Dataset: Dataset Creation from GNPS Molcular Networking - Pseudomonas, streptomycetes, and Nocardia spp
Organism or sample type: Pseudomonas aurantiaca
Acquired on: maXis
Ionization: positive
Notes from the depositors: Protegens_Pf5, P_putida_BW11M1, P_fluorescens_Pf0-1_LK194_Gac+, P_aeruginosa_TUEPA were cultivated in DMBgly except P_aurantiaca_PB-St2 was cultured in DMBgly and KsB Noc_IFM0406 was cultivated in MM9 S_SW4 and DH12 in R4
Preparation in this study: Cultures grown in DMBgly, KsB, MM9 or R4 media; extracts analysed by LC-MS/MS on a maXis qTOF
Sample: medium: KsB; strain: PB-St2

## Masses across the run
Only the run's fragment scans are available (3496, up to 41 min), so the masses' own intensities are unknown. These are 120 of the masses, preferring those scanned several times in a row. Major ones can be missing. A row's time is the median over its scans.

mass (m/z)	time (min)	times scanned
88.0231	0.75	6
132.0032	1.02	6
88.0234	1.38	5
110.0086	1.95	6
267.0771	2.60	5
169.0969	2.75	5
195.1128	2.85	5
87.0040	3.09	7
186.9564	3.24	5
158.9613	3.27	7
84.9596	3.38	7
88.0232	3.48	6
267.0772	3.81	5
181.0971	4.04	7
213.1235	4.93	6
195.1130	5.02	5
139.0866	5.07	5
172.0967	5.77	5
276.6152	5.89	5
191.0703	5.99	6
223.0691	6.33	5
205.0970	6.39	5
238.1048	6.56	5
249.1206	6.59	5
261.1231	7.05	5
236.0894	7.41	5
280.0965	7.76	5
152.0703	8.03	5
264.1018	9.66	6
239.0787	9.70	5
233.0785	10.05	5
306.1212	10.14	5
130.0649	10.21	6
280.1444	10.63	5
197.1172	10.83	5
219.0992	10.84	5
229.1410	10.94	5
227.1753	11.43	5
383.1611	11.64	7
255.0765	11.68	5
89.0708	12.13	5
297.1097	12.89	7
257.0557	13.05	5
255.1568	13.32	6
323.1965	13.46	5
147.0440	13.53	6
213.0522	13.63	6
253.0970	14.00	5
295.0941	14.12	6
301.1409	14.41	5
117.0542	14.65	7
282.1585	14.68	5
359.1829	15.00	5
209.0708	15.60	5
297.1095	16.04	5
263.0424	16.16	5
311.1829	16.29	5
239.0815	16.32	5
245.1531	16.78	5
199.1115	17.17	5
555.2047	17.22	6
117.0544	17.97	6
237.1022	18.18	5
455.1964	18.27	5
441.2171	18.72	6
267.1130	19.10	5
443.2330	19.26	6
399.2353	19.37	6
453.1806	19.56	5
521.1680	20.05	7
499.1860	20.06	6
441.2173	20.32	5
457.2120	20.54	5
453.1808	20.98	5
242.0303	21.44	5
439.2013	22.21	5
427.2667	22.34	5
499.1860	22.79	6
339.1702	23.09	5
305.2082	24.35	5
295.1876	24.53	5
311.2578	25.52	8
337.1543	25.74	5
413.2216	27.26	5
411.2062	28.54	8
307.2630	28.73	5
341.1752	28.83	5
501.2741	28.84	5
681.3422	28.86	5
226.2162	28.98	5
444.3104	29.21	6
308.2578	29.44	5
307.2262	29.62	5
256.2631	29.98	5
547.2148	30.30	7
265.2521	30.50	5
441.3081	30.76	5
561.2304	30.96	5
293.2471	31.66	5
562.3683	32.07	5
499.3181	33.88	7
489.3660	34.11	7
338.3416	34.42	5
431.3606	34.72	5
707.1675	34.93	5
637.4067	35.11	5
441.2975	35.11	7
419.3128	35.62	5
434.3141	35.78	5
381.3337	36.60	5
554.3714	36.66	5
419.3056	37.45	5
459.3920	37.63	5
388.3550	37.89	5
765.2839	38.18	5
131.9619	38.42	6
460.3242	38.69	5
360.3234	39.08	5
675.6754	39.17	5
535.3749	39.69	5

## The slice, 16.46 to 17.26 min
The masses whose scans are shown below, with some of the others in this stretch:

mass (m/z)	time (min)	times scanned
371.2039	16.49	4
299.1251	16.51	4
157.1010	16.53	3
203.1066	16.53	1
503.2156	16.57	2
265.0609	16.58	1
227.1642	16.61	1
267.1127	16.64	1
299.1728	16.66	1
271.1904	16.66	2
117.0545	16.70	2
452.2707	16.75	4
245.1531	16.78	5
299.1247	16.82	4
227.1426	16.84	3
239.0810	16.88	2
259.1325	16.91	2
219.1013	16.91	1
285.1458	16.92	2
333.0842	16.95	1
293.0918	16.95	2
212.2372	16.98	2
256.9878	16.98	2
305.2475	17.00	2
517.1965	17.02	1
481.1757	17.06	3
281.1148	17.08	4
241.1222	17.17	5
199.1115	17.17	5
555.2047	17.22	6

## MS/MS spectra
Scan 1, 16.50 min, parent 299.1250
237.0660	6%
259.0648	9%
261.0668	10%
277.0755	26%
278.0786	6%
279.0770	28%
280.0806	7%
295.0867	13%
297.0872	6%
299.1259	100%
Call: Reads as metal adduct ion. Estimated probability 0.54.

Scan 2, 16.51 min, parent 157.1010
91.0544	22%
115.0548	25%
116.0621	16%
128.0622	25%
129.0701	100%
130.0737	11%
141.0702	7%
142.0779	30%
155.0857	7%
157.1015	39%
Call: The ion is C12H13+. Estimated probability 1.00.
Peak assignments: 91.0544 C7H7+ (loss of C5H6) | 115.0548 C9H7+ (loss of C3H6) | 116.0621 C9H8+• | 128.0622 C10H8+• | 129.0701 C10H9+ (loss of C2H4) | 141.0702 C11H9+ (loss of CH4) | 142.0779 C11H10+• | 157.1015 C12H13+ precursor

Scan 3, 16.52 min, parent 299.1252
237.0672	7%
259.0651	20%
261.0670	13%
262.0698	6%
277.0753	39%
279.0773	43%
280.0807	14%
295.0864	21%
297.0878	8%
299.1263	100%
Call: Reads as metal adduct ion. Estimated probability 0.54.

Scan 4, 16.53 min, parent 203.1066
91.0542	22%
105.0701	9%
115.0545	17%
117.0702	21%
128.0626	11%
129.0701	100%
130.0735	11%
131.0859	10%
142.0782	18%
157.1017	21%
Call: The ion is C13H15O2+. Estimated probability 1.00.
Peak assignments: 91.0542 C7H7+ | 105.0701 C8H9+ (loss of C5H6O2) | 115.0545 C9H7+ (loss of C4H8O2) | 117.0702 C9H9+ (loss of C4H6O2) | 128.0626 C10H8+• | 129.0701 C10H9+ (loss of C3H6O2) | 131.0859 C10H11+ (loss of C3H4O2) | 142.0782 C11H10+• | 157.1017 C12H13+ (loss of CH2O2)

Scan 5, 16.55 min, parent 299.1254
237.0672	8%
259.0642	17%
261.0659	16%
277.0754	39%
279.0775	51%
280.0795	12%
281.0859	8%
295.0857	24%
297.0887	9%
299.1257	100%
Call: Reads as metal adduct ion. Estimated probability 0.54.

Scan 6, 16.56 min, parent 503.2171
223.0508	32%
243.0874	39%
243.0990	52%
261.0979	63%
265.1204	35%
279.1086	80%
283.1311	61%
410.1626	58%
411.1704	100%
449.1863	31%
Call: Neutral losses: 3 H2O to 449.1863.

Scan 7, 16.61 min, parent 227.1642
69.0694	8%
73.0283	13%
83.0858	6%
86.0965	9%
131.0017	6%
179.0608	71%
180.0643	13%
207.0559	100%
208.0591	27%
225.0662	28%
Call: Best ion formula, uncertain: C13H23O3+. Some main peaks are unassigned, so the spectrum may be mixed.

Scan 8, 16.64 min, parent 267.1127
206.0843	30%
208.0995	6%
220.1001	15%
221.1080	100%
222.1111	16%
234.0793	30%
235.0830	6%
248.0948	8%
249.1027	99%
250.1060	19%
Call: C16H15N2O2+; most likely C16H14N2O2 as [M+H]+. No structure assigned. Estimated probability 0.93.
Peak assignments: 206.0843 C14H10N2+• | 220.1001 C15H12N2+• | 221.1080 C15H13N2+ (loss of CH2O2) | 234.0793 C15H10N2O+• | 249.1027 C16H13N2O+ (loss of H2O)

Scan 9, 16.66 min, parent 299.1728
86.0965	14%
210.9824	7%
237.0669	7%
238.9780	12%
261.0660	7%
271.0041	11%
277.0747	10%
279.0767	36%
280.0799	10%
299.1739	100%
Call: By mass alone: 86.0965 C5H12N+.

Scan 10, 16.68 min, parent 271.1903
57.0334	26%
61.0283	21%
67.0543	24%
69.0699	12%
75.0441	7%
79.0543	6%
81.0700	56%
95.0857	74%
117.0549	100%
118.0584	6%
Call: C15H27O4+; most likely C15H26O4 as [M+H]+. No structure assigned. Estimated probability 0.85.
Peak assignments: 57.0334 C3H5O+ | 61.0283 C2H5O2+ | 67.0543 C5H7+ | 69.0699 C5H9+ | 75.0441 C3H7O2+ | 79.0543 C6H7+ | 81.0700 C6H9+ | 95.0857 C7H11+ | 117.0549 C5H9O3+

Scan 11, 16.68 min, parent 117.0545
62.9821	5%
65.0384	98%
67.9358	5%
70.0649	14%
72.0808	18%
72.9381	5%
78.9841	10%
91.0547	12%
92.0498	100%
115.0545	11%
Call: By mass alone: 65.0384 C5H5+.

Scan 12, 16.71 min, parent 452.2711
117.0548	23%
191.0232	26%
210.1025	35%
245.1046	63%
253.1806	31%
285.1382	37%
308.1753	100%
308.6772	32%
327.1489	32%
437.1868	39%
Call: By mass alone: 117.0548 C5H9O3+.

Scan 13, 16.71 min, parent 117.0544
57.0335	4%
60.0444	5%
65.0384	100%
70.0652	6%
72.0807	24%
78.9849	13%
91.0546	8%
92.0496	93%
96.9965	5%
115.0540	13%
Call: Best ion formula, uncertain: C5H9O3+. This spectrum alone may not be enough to confirm it. Some main peaks are unassigned, so the spectrum may be mixed.

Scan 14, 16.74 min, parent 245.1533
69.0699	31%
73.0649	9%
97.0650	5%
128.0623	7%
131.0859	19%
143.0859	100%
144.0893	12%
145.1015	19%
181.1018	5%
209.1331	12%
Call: The ion is C16H21O2+. Estimated probability 1.00.
Peak assignments: 69.0699 C5H9+ | 73.0649 C4H9O+ | 97.0650 C6H9O+ | 131.0859 C10H11+ | 143.0859 C11H11+ | 145.1015 C11H13+ | 181.1018 C14H13+ | 209.1331 C16H17+ (loss of 2 H2O)

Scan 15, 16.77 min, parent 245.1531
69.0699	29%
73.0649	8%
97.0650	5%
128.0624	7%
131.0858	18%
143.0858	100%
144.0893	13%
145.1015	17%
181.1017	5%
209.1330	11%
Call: The ion is C16H21O2+. Estimated probability 1.00.
Peak assignments: 69.0699 C5H9+ | 73.0649 C4H9O+ | 97.0650 C6H9O+ | 131.0858 C10H11+ | 143.0858 C11H11+ | 145.1015 C11H13+ | 181.1017 C14H13+ | 209.1330 C16H17+ (loss of 2 H2O)

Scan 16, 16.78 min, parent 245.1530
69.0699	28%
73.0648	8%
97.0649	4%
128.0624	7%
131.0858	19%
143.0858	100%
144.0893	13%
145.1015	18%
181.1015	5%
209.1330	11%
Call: The ion is C16H21O2+. Estimated probability 1.00.
Peak assignments: 69.0699 C5H9+ | 73.0648 C4H9O+ | 97.0649 C6H9O+ | 131.0858 C10H11+ | 143.0858 C11H11+ | 145.1015 C11H13+ | 181.1015 C14H13+ | 209.1330 C16H17+ (loss of 2 H2O)

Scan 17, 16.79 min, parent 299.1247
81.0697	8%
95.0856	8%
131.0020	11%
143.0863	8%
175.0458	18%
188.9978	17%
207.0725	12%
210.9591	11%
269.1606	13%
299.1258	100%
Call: By mass alone: 143.0863 C11H11+, 95.0856 C7H11+, 81.0697 C6H9+.

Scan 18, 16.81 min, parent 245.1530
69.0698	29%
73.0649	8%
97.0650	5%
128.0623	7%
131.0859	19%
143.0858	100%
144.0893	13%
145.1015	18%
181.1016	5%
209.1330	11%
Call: The ion is C16H21O2+. Estimated probability 1.00.
Peak assignments: 69.0698 C5H9+ | 73.0649 C4H9O+ | 97.0650 C6H9O+ | 131.0859 C10H11+ | 143.0858 C11H11+ | 145.1015 C11H13+ | 181.1016 C14H13+ | 209.1330 C16H17+ (loss of 2 H2O)

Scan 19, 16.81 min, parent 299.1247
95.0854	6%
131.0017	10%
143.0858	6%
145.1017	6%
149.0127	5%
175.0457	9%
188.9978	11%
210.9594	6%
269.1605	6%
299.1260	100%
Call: By mass alone: 145.1017 C11H13+, 143.0858 C11H11+, 95.0854 C7H11+.

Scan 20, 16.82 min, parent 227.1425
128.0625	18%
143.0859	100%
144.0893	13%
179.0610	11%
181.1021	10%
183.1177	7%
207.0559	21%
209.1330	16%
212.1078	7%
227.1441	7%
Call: Best ion formula, uncertain: C16H19O+. Estimated probability 0.80.
Peak assignments: 128.0625 C10H8+• | 143.0859 C11H11+ (loss of C5H8O) | 181.1021 C14H13+ (loss of C2H6O) | 183.1177 C14H15+ (loss of C2H4O) | 209.1330 C16H17+ (loss of H2O) | 227.1441 C16H19O+ precursor

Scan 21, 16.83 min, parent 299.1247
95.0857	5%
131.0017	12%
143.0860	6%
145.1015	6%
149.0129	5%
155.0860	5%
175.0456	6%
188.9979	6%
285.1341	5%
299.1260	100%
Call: By mass alone: 155.0860 C12H11+, 145.1015 C11H13+, 143.0860 C11H11+, 95.0857 C7H11+.

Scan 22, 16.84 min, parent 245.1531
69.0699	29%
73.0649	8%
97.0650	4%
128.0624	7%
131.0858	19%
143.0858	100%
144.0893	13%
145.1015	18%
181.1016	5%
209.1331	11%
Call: The ion is C16H21O2+. Estimated probability 1.00.
Peak assignments: 69.0699 C5H9+ | 73.0649 C4H9O+ | 97.0650 C6H9O+ | 131.0858 C10H11+ | 143.0858 C11H11+ | 145.1015 C11H13+ | 181.1016 C14H13+ | 209.1331 C16H17+ (loss of 2 H2O)

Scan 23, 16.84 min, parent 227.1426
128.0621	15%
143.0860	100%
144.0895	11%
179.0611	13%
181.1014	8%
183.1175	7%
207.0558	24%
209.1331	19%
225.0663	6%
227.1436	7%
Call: Best ion formula, uncertain: C16H19O+. Estimated probability 0.80.
Peak assignments: 128.0621 C10H8+• | 143.0860 C11H11+ (loss of C5H8O) | 181.1014 C14H13+ (loss of C2H6O) | 183.1175 C14H15+ (loss of C2H4O) | 209.1331 C16H17+ (loss of H2O) | 227.1436 C16H19O+ precursor

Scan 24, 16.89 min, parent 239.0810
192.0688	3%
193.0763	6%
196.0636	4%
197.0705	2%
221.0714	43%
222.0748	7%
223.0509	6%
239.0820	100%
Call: C14H11N2O2+; most likely C14H10N2O2 as [M+H]+. No structure assigned. Estimated probability 0.97.
Peak assignments: 193.0763 C13H9N2+ (loss of CH2O2) | 197.0705 C12H9N2O+ (loss of C2H2O) | 221.0714 C14H9N2O+ (loss of H2O) | 223.0509 C13H7N2O2+ (loss of CH4) | 239.0820 C14H11N2O2+ precursor
Candidates for C14H10N2O2 [M+H]+, with the chance of each: 6-methylphenazine-1-carboxylic acid, Cc1cccc2nc3c(C(=O)O)cccc3nc12 (0.14) | CC(=O)c1cccc2nc3c(O)cccc3nc12 (in silico) (0.13) | 1-(2-hydroxyphenazin-1-yl)ethanone, CC(=O)c1c(O)ccc2nc3ccccc3nc12 (0.04) | none of these (0.69)

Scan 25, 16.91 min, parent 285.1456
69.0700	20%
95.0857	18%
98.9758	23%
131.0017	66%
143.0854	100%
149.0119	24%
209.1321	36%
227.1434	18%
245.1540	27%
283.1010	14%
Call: Best ion formula, uncertain: C16H22NaO3+. Estimated probability 0.78.
Peak assignments: 69.0700 C5H9+ | 95.0857 C7H11+ | 143.0854 C11H11+ | 209.1321 C16H17+ | 227.1434 C16H19O+ | 245.1540 C16H21O2+ (loss of HNaO)

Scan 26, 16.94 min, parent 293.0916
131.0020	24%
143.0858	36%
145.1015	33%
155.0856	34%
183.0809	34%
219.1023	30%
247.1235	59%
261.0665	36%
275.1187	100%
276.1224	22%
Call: Neutral losses: CH4O to 261.0665. By mass alone: 155.0856 C12H11+, 145.1015 C11H13+, 143.0858 C11H11+.

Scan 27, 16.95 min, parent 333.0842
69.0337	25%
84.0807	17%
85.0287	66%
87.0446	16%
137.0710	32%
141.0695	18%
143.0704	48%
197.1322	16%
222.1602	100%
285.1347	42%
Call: By mass alone: 143.0704 C7H11O3+, 137.0710 C7H9N2O+, 87.0446 C4H7O2+, 85.0287 C4H5O2+, 84.0807 C5H10N+, 69.0337 C4H5O+.

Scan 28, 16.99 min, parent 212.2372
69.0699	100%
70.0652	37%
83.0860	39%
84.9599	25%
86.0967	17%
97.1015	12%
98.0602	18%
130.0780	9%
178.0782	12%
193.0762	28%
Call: C14H30N+; most likely C14H29N as [M+H]+. No structure assigned. Estimated probability 0.95.
Peak assignments: 69.0699 C5H9+ | 70.0652 C4H8N+ | 83.0860 C6H11+ | 86.0967 C5H12N+ | 97.1015 C7H13+

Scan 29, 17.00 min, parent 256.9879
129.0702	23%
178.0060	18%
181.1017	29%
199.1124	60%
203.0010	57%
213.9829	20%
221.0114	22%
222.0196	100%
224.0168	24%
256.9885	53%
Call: C10H7Cl2N2O2+; most likely C10H6Cl2N2O2 as [M+H]+. No structure assigned. Estimated probability 0.96.
Peak assignments: 178.0060 C9H5ClNO+ (loss of CH2ClNO) | 213.9829 C9H6Cl2NO+ (loss of HNCO) | 221.0114 C10H6ClN2O2+ (loss of HCl) | 222.0196 C10H7ClN2O2+• | 256.9885 C10H7Cl2N2O2+ precursor

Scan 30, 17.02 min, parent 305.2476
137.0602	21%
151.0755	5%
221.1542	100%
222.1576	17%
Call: The ion is C20H33O2+. Estimated probability 0.98.
Peak assignments: 137.0602 C8H9O2+ | 151.0755 C9H11O2+ | 221.1542 C14H21O2+ (loss of C6H12)

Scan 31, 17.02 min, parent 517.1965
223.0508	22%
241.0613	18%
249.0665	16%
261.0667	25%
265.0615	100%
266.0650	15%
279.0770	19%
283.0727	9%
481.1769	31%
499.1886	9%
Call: Best ion formula, uncertain: C29H29N2O7+. Estimated probability 0.81.
Peak assignments: 223.0508 C13H7N2O2+ | 241.0613 C13H9N2O3+ | 249.0665 C15H9N2O2+ | 261.0667 C16H9N2O2+ | 265.0615 C15H9N2O3+ | 279.0770 C16H11N2O3+ | 283.0727 C15H11N2O4+ | 481.1769 C29H25N2O5+ (loss of 2 H2O) | 499.1886 C29H27N2O6+ (loss of H2O)

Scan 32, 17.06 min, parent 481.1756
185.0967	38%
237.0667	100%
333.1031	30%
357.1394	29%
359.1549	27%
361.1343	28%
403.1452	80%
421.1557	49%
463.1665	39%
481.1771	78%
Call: Best ion formula, uncertain: C29H25N2O5+. Estimated probability 0.63.
Peak assignments: 185.0967 C13H13O+ | 237.0667 C14H9N2O2+ | 333.1031 C23H13N2O+ | 357.1394 C26H17N2+ | 359.1549 C26H19N2+ | 361.1343 C25H17N2O+ | 403.1452 C27H19N2O2+ (loss of C2H6O3) | 421.1557 C27H21N2O3+ (loss of C2H4O2) | 463.1665 C29H23N2O4+ (loss of H2O) | 481.1771 C29H25N2O5+ precursor

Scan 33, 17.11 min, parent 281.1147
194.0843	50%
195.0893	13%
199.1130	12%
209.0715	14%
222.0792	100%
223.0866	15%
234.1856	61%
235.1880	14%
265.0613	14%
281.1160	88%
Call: Unknown.

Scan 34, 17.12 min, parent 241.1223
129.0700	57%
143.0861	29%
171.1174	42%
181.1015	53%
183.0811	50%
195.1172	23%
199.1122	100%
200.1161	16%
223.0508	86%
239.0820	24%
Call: The ion is C16H17O2+. Estimated probability 0.99.
Peak assignments: 129.0700 C10H9+ | 143.0861 C11H11+ (loss of C5H6O2) | 171.1174 C13H15+ (loss of C3H2O2) | 181.1015 C14H13+ (loss of C2H4O2) | 183.0811 C13H11O+ (loss of C3H6O) | 195.1172 C15H15+ (loss of CH2O2) | 199.1122 C14H15O+ (loss of C2H2O)

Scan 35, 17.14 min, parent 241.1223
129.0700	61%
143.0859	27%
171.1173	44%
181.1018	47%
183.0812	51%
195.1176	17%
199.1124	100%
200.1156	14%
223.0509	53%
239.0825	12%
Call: The ion is C16H17O2+. Estimated probability 0.99.
Peak assignments: 129.0700 C10H9+ | 143.0859 C11H11+ (loss of C5H6O2) | 171.1173 C13H15+ (loss of C3H2O2) | 181.1018 C14H13+ (loss of C2H4O2) | 183.0812 C13H11O+ (loss of C3H6O) | 195.1176 C15H15+ (loss of CH2O2) | 199.1124 C14H15O+ (loss of C2H2O)

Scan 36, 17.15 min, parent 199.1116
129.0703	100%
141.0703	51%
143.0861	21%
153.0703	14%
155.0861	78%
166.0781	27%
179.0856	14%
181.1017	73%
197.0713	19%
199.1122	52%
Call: The ion is C14H15O+. Estimated probability 1.00.
Peak assignments: 129.0703 C10H9+ (loss of C4H6O) | 141.0703 C11H9+ (loss of C3H6O) | 143.0861 C11H11+ (loss of C3H4O) | 153.0703 C12H9+ (loss of C2H6O) | 155.0861 C12H11+ (loss of C2H4O) | 166.0781 C13H10+• | 181.1017 C14H13+ (loss of H2O) | 199.1122 C14H15O+ precursor

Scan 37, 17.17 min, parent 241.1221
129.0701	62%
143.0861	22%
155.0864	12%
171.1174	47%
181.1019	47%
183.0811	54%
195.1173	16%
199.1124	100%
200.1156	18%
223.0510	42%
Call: The ion is C16H17O2+. Estimated probability 1.00.
Peak assignments: 129.0701 C10H9+ | 143.0861 C11H11+ (loss of C5H6O2) | 155.0864 C12H11+ (loss of C4H6O2) | 171.1174 C13H15+ (loss of C3H2O2) | 181.1019 C14H13+ (loss of C2H4O2) | 183.0811 C13H11O+ (loss of C3H6O) | 195.1173 C15H15+ (loss of CH2O2) | 199.1124 C14H15O+ (loss of C2H2O)

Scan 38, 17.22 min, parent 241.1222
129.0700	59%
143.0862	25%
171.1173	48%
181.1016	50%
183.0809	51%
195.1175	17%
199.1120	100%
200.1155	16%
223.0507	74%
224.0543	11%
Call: The ion is C16H17O2+. Estimated probability 0.99.
Peak assignments: 129.0700 C10H9+ | 143.0862 C11H11+ (loss of C5H6O2) | 171.1173 C13H15+ (loss of C3H2O2) | 181.1016 C14H13+ (loss of C2H4O2) | 183.0809 C13H11O+ (loss of C3H6O) | 195.1175 C15H15+ (loss of CH2O2) | 199.1120 C14H15O+ (loss of C2H2O)

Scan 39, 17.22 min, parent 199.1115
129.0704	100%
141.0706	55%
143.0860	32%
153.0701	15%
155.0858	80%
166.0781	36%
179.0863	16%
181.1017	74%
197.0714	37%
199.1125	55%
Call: C14H15O+; most likely C14H14O as [M+H]+. No structure assigned. Estimated probability 0.79.
Peak assignments: 129.0704 C10H9+ (loss of C4H6O) | 141.0706 C11H9+ (loss of C3H6O) | 143.0860 C11H11+ (loss of C3H4O) | 153.0701 C12H9+ (loss of C2H6O) | 155.0858 C12H11+ (loss of C2H4O) | 166.0781 C13H10+• | 181.1017 C14H13+ (loss of H2O) | 199.1125 C14H15O+ precursor

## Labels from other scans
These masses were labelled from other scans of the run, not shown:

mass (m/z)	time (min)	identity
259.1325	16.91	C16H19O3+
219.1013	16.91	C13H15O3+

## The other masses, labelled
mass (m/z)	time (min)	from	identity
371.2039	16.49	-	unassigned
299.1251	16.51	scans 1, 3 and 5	probably a metal adduct ion
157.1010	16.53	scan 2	C12H13+
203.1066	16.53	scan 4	C13H15O2+
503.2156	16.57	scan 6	unassigned
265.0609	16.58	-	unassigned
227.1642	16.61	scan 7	tentatively C13H23O3+ (the spectrum may be mixed)
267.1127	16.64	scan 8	probably C16H14N2O2 [M+H]+
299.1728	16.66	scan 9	unassigned
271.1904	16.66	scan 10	probably C15H26O4 [M+H]+
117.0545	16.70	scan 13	tentatively C5H9O3+ (the spectrum may be mixed)
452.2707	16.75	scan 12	unassigned
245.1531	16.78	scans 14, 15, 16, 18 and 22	C16H21O2+
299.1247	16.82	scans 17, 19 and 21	unassigned
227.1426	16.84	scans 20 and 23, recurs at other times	tentatively C16H19O+ (perhaps background, or a peak's tail)
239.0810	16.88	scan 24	probably C14H10N2O2 [M+H]+
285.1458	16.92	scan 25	tentatively C16H22NaO3+
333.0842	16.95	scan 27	unassigned
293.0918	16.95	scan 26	unassigned
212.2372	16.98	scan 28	probably C14H29N [M+H]+
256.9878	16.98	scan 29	probably C10H6Cl2N2O2 [M+H]+
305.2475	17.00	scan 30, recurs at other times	C20H33O2+ (perhaps background, or a peak's tail)
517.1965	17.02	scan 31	tentatively C29H29N2O7+
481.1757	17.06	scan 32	tentatively C29H25N2O5+
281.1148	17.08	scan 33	unassigned
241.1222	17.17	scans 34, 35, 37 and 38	C16H17O2+
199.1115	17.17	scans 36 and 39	probably C14H14O [M+H]+
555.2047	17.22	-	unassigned